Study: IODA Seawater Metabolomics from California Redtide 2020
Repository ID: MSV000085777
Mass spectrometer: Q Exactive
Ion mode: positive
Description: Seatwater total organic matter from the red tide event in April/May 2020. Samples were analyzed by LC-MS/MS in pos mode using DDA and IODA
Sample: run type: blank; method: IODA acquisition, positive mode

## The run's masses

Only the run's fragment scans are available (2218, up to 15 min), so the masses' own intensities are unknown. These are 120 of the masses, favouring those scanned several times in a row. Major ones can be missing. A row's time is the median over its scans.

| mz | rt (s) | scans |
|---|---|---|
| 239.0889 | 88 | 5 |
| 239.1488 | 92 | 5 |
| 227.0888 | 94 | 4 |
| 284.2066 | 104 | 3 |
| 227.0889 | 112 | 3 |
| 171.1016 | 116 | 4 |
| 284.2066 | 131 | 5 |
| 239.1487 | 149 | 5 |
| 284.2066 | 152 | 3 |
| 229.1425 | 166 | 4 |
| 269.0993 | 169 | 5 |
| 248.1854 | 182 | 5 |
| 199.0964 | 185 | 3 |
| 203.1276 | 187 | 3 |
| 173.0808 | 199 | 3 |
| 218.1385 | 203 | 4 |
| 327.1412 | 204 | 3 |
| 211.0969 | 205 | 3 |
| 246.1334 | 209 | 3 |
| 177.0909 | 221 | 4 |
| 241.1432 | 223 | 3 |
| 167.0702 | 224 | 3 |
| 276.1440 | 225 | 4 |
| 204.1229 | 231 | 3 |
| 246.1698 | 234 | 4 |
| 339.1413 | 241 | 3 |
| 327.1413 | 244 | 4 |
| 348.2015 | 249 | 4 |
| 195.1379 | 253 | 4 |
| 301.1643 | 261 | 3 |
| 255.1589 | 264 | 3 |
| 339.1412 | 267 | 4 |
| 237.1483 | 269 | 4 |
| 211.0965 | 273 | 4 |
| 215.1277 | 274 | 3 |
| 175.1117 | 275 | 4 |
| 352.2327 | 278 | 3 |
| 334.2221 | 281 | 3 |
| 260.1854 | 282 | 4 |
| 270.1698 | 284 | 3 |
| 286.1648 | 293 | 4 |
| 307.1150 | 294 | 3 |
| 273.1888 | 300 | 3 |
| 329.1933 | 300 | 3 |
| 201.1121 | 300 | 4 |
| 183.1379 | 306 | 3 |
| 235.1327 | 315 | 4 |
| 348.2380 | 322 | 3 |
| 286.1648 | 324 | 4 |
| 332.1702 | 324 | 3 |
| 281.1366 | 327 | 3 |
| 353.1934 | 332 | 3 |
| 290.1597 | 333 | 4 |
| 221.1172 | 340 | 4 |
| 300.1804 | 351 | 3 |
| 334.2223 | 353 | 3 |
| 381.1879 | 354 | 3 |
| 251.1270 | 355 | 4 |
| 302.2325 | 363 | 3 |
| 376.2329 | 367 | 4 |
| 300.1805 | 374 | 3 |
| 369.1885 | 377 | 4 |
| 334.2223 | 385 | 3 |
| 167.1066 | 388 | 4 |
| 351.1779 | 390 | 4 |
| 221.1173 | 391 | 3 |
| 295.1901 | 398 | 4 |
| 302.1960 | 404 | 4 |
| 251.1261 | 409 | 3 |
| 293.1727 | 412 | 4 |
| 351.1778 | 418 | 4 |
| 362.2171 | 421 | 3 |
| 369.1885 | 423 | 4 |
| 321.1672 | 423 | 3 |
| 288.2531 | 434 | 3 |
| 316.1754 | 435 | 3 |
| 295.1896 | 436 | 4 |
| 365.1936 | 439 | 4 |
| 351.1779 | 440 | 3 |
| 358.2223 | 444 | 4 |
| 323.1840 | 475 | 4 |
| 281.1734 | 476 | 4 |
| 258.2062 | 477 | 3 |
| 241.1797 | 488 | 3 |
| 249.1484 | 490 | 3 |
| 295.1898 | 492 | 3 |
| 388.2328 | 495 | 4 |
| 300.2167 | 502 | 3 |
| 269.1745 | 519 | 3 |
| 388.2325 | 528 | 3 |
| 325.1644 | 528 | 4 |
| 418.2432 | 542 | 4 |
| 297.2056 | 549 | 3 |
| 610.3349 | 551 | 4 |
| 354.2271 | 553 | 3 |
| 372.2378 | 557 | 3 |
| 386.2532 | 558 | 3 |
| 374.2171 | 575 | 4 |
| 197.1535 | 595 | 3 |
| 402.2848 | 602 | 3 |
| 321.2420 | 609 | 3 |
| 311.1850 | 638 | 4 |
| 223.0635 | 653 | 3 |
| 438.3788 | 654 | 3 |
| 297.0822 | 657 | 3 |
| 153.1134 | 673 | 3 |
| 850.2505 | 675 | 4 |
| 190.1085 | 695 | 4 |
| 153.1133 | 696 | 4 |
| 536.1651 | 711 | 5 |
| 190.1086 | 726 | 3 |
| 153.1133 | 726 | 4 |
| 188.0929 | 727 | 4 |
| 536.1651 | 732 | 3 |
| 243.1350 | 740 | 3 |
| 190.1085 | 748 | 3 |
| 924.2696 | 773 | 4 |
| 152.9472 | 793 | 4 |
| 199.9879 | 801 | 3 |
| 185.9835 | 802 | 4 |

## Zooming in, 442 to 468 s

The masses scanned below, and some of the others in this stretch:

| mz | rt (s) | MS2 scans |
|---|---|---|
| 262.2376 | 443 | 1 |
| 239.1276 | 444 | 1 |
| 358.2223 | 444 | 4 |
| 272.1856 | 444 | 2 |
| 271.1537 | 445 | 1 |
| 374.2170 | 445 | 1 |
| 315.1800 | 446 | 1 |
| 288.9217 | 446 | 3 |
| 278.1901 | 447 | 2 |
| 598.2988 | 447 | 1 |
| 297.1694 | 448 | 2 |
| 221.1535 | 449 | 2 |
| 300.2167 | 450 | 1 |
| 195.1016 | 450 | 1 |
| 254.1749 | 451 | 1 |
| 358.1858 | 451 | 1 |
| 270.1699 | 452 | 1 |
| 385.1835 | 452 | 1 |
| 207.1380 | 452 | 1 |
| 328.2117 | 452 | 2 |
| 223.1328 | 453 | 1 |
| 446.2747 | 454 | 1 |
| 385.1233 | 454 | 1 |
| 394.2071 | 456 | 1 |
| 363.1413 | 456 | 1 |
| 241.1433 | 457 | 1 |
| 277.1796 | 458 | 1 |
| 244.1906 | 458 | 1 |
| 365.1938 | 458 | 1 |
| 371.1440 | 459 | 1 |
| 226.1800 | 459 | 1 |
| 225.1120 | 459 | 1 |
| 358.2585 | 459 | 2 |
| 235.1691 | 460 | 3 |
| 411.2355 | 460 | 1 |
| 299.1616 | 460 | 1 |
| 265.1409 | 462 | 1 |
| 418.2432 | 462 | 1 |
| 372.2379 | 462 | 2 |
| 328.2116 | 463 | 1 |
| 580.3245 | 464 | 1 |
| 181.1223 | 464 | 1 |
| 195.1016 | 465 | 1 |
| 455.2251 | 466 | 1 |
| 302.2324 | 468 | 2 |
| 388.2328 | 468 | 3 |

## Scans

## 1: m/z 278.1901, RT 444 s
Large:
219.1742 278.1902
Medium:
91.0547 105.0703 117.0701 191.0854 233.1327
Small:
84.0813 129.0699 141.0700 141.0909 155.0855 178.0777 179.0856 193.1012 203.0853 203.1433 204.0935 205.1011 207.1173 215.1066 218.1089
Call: Ion formula probably C20H24N+. Likely class: Dibenzocycloheptenes.
Peak formulas, by exact mass:
- 84.0813: C5H10N+
- 91.0547: C7H7+
- 105.0703: C8H9+
- 117.0701: C9H9+
- 129.0699: C10H9+
- 155.0855: C12H11+
- 179.0856: C14H11+
- 191.0854: C15H11+
- 205.1011: C16H13+
- 218.1089: C17H14+•
- 233.1327: C18H17+
- 278.1902: C20H24N+ (precursor)

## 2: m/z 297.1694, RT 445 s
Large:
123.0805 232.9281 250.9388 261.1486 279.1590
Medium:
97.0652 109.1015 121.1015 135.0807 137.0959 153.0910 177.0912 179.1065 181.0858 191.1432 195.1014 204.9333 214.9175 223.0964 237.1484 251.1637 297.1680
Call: The ion is C16H25O5+.
Peak formulas, by exact mass:
- 97.0652: C6H9O+
- 109.1015: C8H13+
- 135.0807: C9H11O+
- 153.0910: C9H13O2+
- 177.0912: C11H13O2+
- 179.1065: C11H15O2+
- 181.0858: C10H13O3+
- 191.1432: C13H19O+
- 195.1014: C11H15O3+
- 223.0964: C12H15O4+
- 237.1484: C14H21O3+
- 251.1637: C15H23O3+
- 261.1486: C16H21O3+
- 279.1590: C16H23O4+
- 297.1680: C16H25O5+ (precursor)

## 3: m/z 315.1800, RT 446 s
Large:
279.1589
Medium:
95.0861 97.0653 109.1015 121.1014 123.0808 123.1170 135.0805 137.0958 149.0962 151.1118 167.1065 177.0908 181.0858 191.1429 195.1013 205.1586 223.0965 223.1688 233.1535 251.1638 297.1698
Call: Ion C16H27O6+, likely [M+H]+ of C16H26O6; structure open.
Peak formulas, by exact mass:
- 95.0861: C7H11+
- 97.0653: C6H9O+
- 109.1015: C8H13+
- 123.1170: C9H15+
- 135.0805: C9H11O+
- 149.0962: C10H13O+
- 151.1118: C10H15O+
- 167.1065: C10H15O2+
- 181.0858: C10H13O3+
- 191.1429: C13H19O+
- 195.1013: C11H15O3+
- 205.1586: C14H21O+
- 233.1535: C15H21O2+
- 251.1638: C15H23O3+
- 279.1589: C16H23O4+
- 297.1698: C16H25O5+

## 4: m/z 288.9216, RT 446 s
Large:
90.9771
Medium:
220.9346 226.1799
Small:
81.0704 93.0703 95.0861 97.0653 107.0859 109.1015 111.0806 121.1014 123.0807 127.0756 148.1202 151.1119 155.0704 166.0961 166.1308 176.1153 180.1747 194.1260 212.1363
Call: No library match. Formula: undetermined.

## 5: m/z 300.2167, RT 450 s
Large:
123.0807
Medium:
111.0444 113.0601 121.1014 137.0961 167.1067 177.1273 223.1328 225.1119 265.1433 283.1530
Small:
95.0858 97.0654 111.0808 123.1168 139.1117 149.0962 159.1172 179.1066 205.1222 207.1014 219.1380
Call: Ion C16H30NO4+, likely [M+NH4]+ of C16H26O4; structure open.
Peak formulas, by exact mass:
- 95.0858: C7H11+
- 97.0654: C6H9O+
- 111.0444: C6H7O2+
- 111.0808: C7H11O+
- 113.0601: C6H9O2+
- 123.1168: C9H15+
- 139.1117: C9H15O+
- 149.0962: C10H13O+
- 159.1172: C12H15+
- 167.1067: C10H15O2+
- 205.1222: C13H17O2+
- 219.1380: C14H19O2+
- 223.1328: C13H19O3+

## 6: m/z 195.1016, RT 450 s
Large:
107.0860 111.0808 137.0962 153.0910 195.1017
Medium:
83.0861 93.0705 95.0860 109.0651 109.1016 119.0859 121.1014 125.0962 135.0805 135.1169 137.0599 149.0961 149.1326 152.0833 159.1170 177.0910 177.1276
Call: The ion is C11H15O3+.
Peak formulas, by exact mass:
- 83.0861: C6H11+
- 93.0705: C7H9+
- 95.0860: C7H11+
- 107.0860: C8H11+
- 109.0651: C7H9O+
- 109.1016: C8H13+
- 111.0808: C7H11O+
- 119.0859: C9H11+
- 125.0962: C8H13O+
- 135.0805: C9H11O+
- 137.0599: C8H9O2+
- 149.0961: C10H13O+
- 152.0833: C9H12O2+•
- 153.0910: C9H13O2+
- 177.0910: C11H13O2+
- 195.1017: C11H15O3+ (precursor)

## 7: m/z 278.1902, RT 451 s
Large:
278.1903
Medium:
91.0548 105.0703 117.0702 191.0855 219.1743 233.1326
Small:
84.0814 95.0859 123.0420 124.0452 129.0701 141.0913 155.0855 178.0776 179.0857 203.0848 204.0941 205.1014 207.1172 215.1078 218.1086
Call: The ion is C20H24N+.
Peak formulas, by exact mass:
- 84.0814: C5H10N+
- 91.0548: C7H7+
- 105.0703: C8H9+
- 117.0702: C9H9+
- 129.0701: C10H9+
- 155.0855: C12H11+
- 179.0857: C14H11+
- 191.0855: C15H11+
- 205.1014: C16H13+
- 233.1326: C18H17+
- 278.1903: C20H24N+ (precursor)

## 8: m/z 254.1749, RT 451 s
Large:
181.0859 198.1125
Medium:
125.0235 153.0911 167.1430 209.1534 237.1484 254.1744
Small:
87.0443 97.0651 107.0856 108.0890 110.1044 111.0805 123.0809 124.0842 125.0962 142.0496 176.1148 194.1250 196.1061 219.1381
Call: The ion is C14H24NO3+.
Peak formulas, by exact mass:
- 125.0235: C6H5O3+
- 125.0962: C8H13O+
- 153.0911: C9H13O2+
- 167.1430: C11H19O+
- 181.0859: C10H13O3+
- 198.1125: C10H16NO3+
- 209.1534: C13H21O2+
- 237.1484: C14H21O3+
- 254.1744: C14H24NO3+ (precursor)

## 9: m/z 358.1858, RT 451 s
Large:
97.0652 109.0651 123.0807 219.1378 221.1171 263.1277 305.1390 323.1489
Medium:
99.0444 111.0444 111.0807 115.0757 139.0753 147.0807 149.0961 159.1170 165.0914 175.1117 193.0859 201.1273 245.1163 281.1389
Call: Ion C17H28NO7+, likely [M+NH4]+ of C17H24O7; structure open.
Peak formulas, by exact mass:
- 97.0652: C6H9O+
- 99.0444: C5H7O2+
- 109.0651: C7H9O+
- 111.0444: C6H7O2+
- 111.0807: C7H11O+
- 115.0757: C6H11O2+
- 147.0807: C10H11O+
- 149.0961: C10H13O+
- 159.1170: C12H15+
- 165.0914: C10H13O2+
- 175.1117: C12H15O+
- 193.0859: C11H13O3+
- 201.1273: C14H17O+
- 219.1378: C14H19O2+
- 221.1171: C13H17O3+
- 263.1277: C15H19O4+
- 281.1389: C15H21O5+
- 305.1390: C17H21O5+
- 323.1489: C17H23O6+

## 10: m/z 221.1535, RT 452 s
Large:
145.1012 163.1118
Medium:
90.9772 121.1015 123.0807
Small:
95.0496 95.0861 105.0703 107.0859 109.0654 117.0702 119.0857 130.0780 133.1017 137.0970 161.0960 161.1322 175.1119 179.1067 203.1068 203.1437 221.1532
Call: The ion is C14H21O2+.
Peak formulas, by exact mass:
- 95.0496: C6H7O+
- 105.0703: C8H9+
- 107.0859: C8H11+
- 119.0857: C9H11+
- 145.1012: C11H13+
- 161.0960: C11H13O+
- 161.1322: C12H17+
- 163.1118: C11H15O+
- 203.1437: C14H19O+
- 221.1532: C14H21O2+ (precursor)

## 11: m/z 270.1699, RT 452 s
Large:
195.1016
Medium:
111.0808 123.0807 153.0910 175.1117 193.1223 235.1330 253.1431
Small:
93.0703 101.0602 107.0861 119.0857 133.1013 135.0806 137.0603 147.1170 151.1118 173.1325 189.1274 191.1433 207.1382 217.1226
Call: The ion is C14H24NO4+.
Peak formulas, by exact mass:
- 101.0602: C5H9O2+
- 107.0861: C8H11+
- 111.0808: C7H11O+
- 119.0857: C9H11+
- 133.1013: C10H13+
- 135.0806: C9H11O+
- 147.1170: C11H15+
- 151.1118: C10H15O+
- 153.0910: C9H13O2+
- 173.1325: C13H17+
- 175.1117: C12H15O+
- 189.1274: C13H17O+
- 191.1433: C13H19O+
- 193.1223: C12H17O2+
- 195.1016: C11H15O3+
- 207.1382: C13H19O2+
- 217.1226: C14H17O2+
- 235.1330: C14H19O3+
- 253.1431: C14H21O4+

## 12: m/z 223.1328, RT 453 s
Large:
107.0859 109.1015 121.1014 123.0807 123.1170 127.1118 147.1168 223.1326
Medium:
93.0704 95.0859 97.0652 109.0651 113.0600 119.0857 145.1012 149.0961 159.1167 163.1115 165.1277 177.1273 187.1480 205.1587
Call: The ion is C13H19O3+.
Peak formulas, by exact mass:
- 93.0704: C7H9+
- 95.0859: C7H11+
- 97.0652: C6H9O+
- 107.0859: C8H11+
- 109.0651: C7H9O+
- 109.1015: C8H13+
- 113.0600: C6H9O2+
- 119.0857: C9H11+
- 123.1170: C9H15+
- 127.1118: C8H15O+
- 145.1012: C11H13+
- 147.1168: C11H15+
- 149.0961: C10H13O+
- 159.1167: C12H15+
- 163.1115: C11H15O+
- 165.1277: C11H17O+
- 177.1273: C12H17O+
- 223.1326: C13H19O3+ (precursor)

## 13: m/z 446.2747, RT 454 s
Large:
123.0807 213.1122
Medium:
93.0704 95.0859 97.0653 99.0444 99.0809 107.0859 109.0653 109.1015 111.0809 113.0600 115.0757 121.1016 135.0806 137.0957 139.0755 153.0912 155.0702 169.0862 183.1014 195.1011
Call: Ion C22H40NO8+, likely [M+NH4]+ of C22H36O8; structure open.
Peak formulas, by exact mass:
- 93.0704: C7H9+
- 95.0859: C7H11+
- 97.0653: C6H9O+
- 99.0444: C5H7O2+
- 99.0809: C6H11O+
- 107.0859: C8H11+
- 109.0653: C7H9O+
- 109.1015: C8H13+
- 111.0809: C7H11O+
- 113.0600: C6H9O2+
- 115.0757: C6H11O2+
- 135.0806: C9H11O+
- 153.0912: C9H13O2+
- 155.0702: C8H11O3+
- 169.0862: C9H13O3+
- 183.1014: C10H15O3+
- 195.1011: C11H15O3+
- 213.1122: C11H17O4+

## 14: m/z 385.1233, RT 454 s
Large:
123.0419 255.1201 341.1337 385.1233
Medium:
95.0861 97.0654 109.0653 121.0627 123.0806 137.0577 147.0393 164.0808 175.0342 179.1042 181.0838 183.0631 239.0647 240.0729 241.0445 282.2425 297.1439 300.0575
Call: Appears at about the same time as scan 9, and together they fit one molecule, C17H24O7, as [M+NH4]+ there and [M+2Na-H]+ here. From this scan alone: Ion formula probably C15H18N6NaO5+.
Peak formulas, by exact mass:
- 95.0861: C7H11+
- 97.0654: C6H9O+
- 109.0653: C7H9O+
- 121.0627: C6H10NaO+
- 240.0729: C8H10N5O4+
- 241.0445: C8H6N6NaO2+
- 255.1201: C9H15N6O3+
- 297.1439: C13H18N6NaO+
- 300.0575: C10H9N6NaO4+•
- 341.1337: C14H18N6NaO3+
- 385.1233: C15H18N6NaO5+ (precursor)

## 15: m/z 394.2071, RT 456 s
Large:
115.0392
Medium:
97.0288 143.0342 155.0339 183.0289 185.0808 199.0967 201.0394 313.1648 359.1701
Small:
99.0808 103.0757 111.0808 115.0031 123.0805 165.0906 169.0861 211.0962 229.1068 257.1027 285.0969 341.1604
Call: Ion C17H32NO9+, likely [M+NH4]+ of C17H28O9; structure open.
Peak formulas, by exact mass:
- 97.0288: C5H5O2+
- 99.0808: C6H11O+
- 103.0757: C5H11O2+
- 111.0808: C7H11O+
- 115.0031: C4H3O4+
- 115.0392: C5H7O3+
- 143.0342: C6H7O4+
- 155.0339: C7H7O4+
- 165.0906: C10H13O2+
- 169.0861: C9H13O3+
- 183.0289: C8H7O5+
- 185.0808: C9H13O4+
- 199.0967: C10H15O4+
- 201.0394: C8H9O6+
- 211.0962: C11H15O4+
- 229.1068: C11H17O5+
- 313.1648: C16H25O6+
- 341.1604: C17H25O7+
- 359.1701: C17H27O8+

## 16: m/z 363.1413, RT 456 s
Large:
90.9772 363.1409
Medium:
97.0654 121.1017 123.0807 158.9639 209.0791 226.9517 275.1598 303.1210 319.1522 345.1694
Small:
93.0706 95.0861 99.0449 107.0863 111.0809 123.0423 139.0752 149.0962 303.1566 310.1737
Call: Ion formula probably C17H24NaO7+.

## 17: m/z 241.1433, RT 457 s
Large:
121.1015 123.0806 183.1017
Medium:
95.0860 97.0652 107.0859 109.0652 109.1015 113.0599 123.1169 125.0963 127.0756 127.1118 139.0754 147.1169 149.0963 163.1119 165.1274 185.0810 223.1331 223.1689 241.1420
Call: The ion is C13H21O4+.
Peak formulas, by exact mass:
- 95.0860: C7H11+
- 97.0652: C6H9O+
- 107.0859: C8H11+
- 109.0652: C7H9O+
- 109.1015: C8H13+
- 113.0599: C6H9O2+
- 123.1169: C9H15+
- 125.0963: C8H13O+
- 127.0756: C7H11O2+
- 127.1118: C8H15O+
- 147.1169: C11H15+
- 149.0963: C10H13O+
- 163.1119: C11H15O+
- 165.1274: C11H17O+
- 183.1017: C10H15O3+
- 185.0810: C9H13O4+
- 223.1331: C13H19O3+
- 241.1420: C13H21O4+ (precursor)

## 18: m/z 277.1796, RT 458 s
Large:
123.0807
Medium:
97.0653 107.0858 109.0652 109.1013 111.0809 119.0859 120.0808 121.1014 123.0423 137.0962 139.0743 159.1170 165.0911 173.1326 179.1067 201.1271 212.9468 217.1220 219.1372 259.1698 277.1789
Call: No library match. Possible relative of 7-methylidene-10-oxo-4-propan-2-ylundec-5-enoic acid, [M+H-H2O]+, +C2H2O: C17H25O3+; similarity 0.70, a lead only. Ranked ion formulas (unconfirmed): C17H25O3+, score 0.90. Under C17H25O3+: assigned product ions: 259.1698 C17H23O2+, 217.1220 C14H17O2+, 201.1271 C14H17O+, 179.1067 C11H15O2+, 173.1326 C13H17+, 165.0911 C10H13O2+, 159.1170 C12H15+, 119.0859 C9H11+, 111.0809 C7H11O+, 109.1013 C8H13+, 109.0652 C7H9O+, 107.0858 C8H11+, 97.0653 C6H9O+. Neutral losses: H2O to 259.1698.

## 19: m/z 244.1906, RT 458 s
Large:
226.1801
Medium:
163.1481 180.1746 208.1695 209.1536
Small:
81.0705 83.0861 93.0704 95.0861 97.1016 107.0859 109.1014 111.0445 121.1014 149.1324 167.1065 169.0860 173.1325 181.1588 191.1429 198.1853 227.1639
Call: The ion is C13H26NO3+.
Peak formulas, by exact mass:
- 81.0705: C6H9+
- 83.0861: C6H11+
- 93.0704: C7H9+
- 95.0861: C7H11+
- 97.1016: C7H13+
- 107.0859: C8H11+
- 109.1014: C8H13+
- 111.0445: C6H7O2+
- 149.1324: C11H17+
- 163.1481: C12H19+
- 167.1065: C10H15O2+
- 173.1325: C13H17+
- 180.1746: C12H22N+
- 181.1588: C12H21O+
- 191.1429: C13H19O+
- 198.1853: C12H24NO+
- 208.1695: C13H22NO+
- 209.1536: C13H21O2+
- 226.1801: C13H24NO2+
- 227.1639: C13H23O3+

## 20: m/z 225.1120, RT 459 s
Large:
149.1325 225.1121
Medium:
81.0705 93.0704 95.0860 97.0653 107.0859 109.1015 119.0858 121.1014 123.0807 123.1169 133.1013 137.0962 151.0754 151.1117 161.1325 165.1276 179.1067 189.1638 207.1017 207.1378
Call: The ion is C12H17O4+.
Peak formulas, by exact mass:
- 81.0705: C6H9+
- 93.0704: C7H9+
- 95.0860: C7H11+
- 97.0653: C6H9O+
- 107.0859: C8H11+
- 109.1015: C8H13+
- 119.0858: C9H11+
- 123.1169: C9H15+
- 133.1013: C10H13+
- 151.0754: C9H11O2+
- 151.1117: C10H15O+
- 179.1067: C11H15O2+
- 207.1017: C12H15O3+
- 225.1121: C12H17O4+ (precursor)

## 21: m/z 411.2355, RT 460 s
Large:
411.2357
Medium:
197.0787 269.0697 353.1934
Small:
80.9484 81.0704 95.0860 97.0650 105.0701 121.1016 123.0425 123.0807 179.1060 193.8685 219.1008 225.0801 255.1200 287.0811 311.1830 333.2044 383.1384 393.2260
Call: Ion C20H36NaO7+, likely [M+Na]+ of C20H36O7; structure open.
Peak formulas, by exact mass:
- 81.0704: C6H9+
- 95.0860: C7H11+
- 97.0650: C6H9O+
- 105.0701: C8H9+
- 123.0425: C5H8NaO2+
- 197.0787: C8H14NaO4+
- 219.1008: C11H16NaO3+
- 255.1200: C11H20NaO5+
- 311.1830: C15H28NaO5+
- 333.2044: C18H30NaO4+
- 353.1934: C17H30NaO6+
- 393.2260: C20H34NaO6+
- 411.2357: C20H36NaO7+ (precursor)

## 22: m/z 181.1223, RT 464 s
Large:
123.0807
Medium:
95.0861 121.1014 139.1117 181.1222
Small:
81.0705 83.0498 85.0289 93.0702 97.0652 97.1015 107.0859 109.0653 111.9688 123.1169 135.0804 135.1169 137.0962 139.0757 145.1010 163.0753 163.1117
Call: The ion is C11H17O2+.
Peak formulas, by exact mass:
- 81.0705: C6H9+
- 85.0289: C4H5O2+
- 93.0702: C7H9+
- 95.0861: C7H11+
- 107.0859: C8H11+
- 123.1169: C9H15+
- 135.1169: C10H15+
- 139.1117: C9H15O+
- 145.1010: C11H13+
- 163.1117: C11H15O+
- 181.1222: C11H17O2+ (precursor)

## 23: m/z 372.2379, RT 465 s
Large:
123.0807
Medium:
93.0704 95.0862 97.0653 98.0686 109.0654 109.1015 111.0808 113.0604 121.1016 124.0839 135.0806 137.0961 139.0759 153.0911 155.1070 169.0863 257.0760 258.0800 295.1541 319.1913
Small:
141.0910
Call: Ion C19H34NO6+, likely [M+NH4]+ of C19H30O6; structure open.
Peak formulas, by exact mass:
- 93.0704: C7H9+
- 95.0862: C7H11+
- 97.0653: C6H9O+
- 109.0654: C7H9O+
- 109.1015: C8H13+
- 111.0808: C7H11O+
- 113.0604: C6H9O2+
- 135.0806: C9H11O+
- 141.0910: C8H13O2+
- 153.0911: C9H13O2+
- 155.1070: C9H15O2+
- 169.0863: C9H13O3+
- 295.1541: C16H23O5+
- 319.1913: C19H27O4+

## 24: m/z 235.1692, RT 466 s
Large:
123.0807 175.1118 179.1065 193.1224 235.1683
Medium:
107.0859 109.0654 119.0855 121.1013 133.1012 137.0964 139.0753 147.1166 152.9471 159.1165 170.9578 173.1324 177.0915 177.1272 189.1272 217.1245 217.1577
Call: The ion is C15H23O2+.
Peak formulas, by exact mass:
- 107.0859: C8H11+
- 109.0654: C7H9O+
- 119.0855: C9H11+
- 133.1012: C10H13+
- 147.1166: C11H15+
- 159.1165: C12H15+
- 173.1324: C13H17+
- 175.1118: C12H15O+
- 177.0915: C11H13O2+
- 177.1272: C12H17O+
- 179.1065: C11H15O2+
- 189.1272: C13H17O+
- 193.1224: C12H17O2+
- 235.1683: C15H23O2+ (precursor)

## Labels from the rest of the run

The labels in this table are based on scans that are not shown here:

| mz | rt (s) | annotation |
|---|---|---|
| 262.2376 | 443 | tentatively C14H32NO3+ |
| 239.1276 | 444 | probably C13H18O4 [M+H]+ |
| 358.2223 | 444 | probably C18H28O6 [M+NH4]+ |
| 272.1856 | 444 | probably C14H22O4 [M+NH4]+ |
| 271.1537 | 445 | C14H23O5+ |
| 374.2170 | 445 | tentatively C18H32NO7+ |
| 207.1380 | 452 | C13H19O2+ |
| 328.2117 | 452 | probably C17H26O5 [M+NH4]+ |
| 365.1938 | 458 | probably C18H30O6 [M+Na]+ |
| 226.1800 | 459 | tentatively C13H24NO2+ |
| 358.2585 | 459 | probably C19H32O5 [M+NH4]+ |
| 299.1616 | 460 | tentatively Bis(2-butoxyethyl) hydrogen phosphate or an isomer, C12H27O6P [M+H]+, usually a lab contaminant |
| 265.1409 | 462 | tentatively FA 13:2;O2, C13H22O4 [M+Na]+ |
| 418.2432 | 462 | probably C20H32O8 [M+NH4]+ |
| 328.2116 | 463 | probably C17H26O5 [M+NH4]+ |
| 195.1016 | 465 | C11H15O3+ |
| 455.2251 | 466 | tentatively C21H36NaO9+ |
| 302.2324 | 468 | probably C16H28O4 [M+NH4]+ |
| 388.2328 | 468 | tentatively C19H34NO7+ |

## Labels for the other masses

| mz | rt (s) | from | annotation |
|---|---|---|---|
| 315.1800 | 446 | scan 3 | probably C16H26O6 [M+H]+ |
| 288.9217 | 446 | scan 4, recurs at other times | no label (perhaps background, or a peak's tail) |
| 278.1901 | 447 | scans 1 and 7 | tentatively C20H24N+ |
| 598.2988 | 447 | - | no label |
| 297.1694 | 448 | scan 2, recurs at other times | C16H25O5+ (perhaps background, or a peak's tail) |
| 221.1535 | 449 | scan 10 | C14H21O2+ |
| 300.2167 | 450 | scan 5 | probably C16H26O4 [M+NH4]+ |
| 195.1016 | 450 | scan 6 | C11H15O3+ |
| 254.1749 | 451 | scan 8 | C14H24NO3+ |
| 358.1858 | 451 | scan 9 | probably C17H24O7 [M+NH4]+ |
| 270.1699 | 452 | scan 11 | C14H24NO4+ |
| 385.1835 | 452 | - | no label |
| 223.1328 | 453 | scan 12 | C13H19O3+ |
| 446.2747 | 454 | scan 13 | probably C22H36O8 [M+NH4]+ |
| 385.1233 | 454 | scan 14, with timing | tentatively C15H18N6NaO5+, though it may just be [M+2Na-H]+ of the molecule that gives 358.1858 (C17H24O7) |
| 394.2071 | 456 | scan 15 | probably C17H28O9 [M+NH4]+ |
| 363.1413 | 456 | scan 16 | tentatively C17H24NaO7+ |
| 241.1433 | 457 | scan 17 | C13H21O4+ |
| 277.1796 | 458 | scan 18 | no label |
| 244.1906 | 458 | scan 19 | C13H26NO3+ |
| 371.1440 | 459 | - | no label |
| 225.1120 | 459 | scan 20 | C12H17O4+ |
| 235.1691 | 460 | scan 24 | C15H23O2+ |
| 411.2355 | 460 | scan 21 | probably C20H36O7 [M+Na]+ |
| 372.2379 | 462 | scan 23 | probably C19H30O6 [M+NH4]+ |
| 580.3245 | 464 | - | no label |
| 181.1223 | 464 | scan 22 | C11H17O2+ |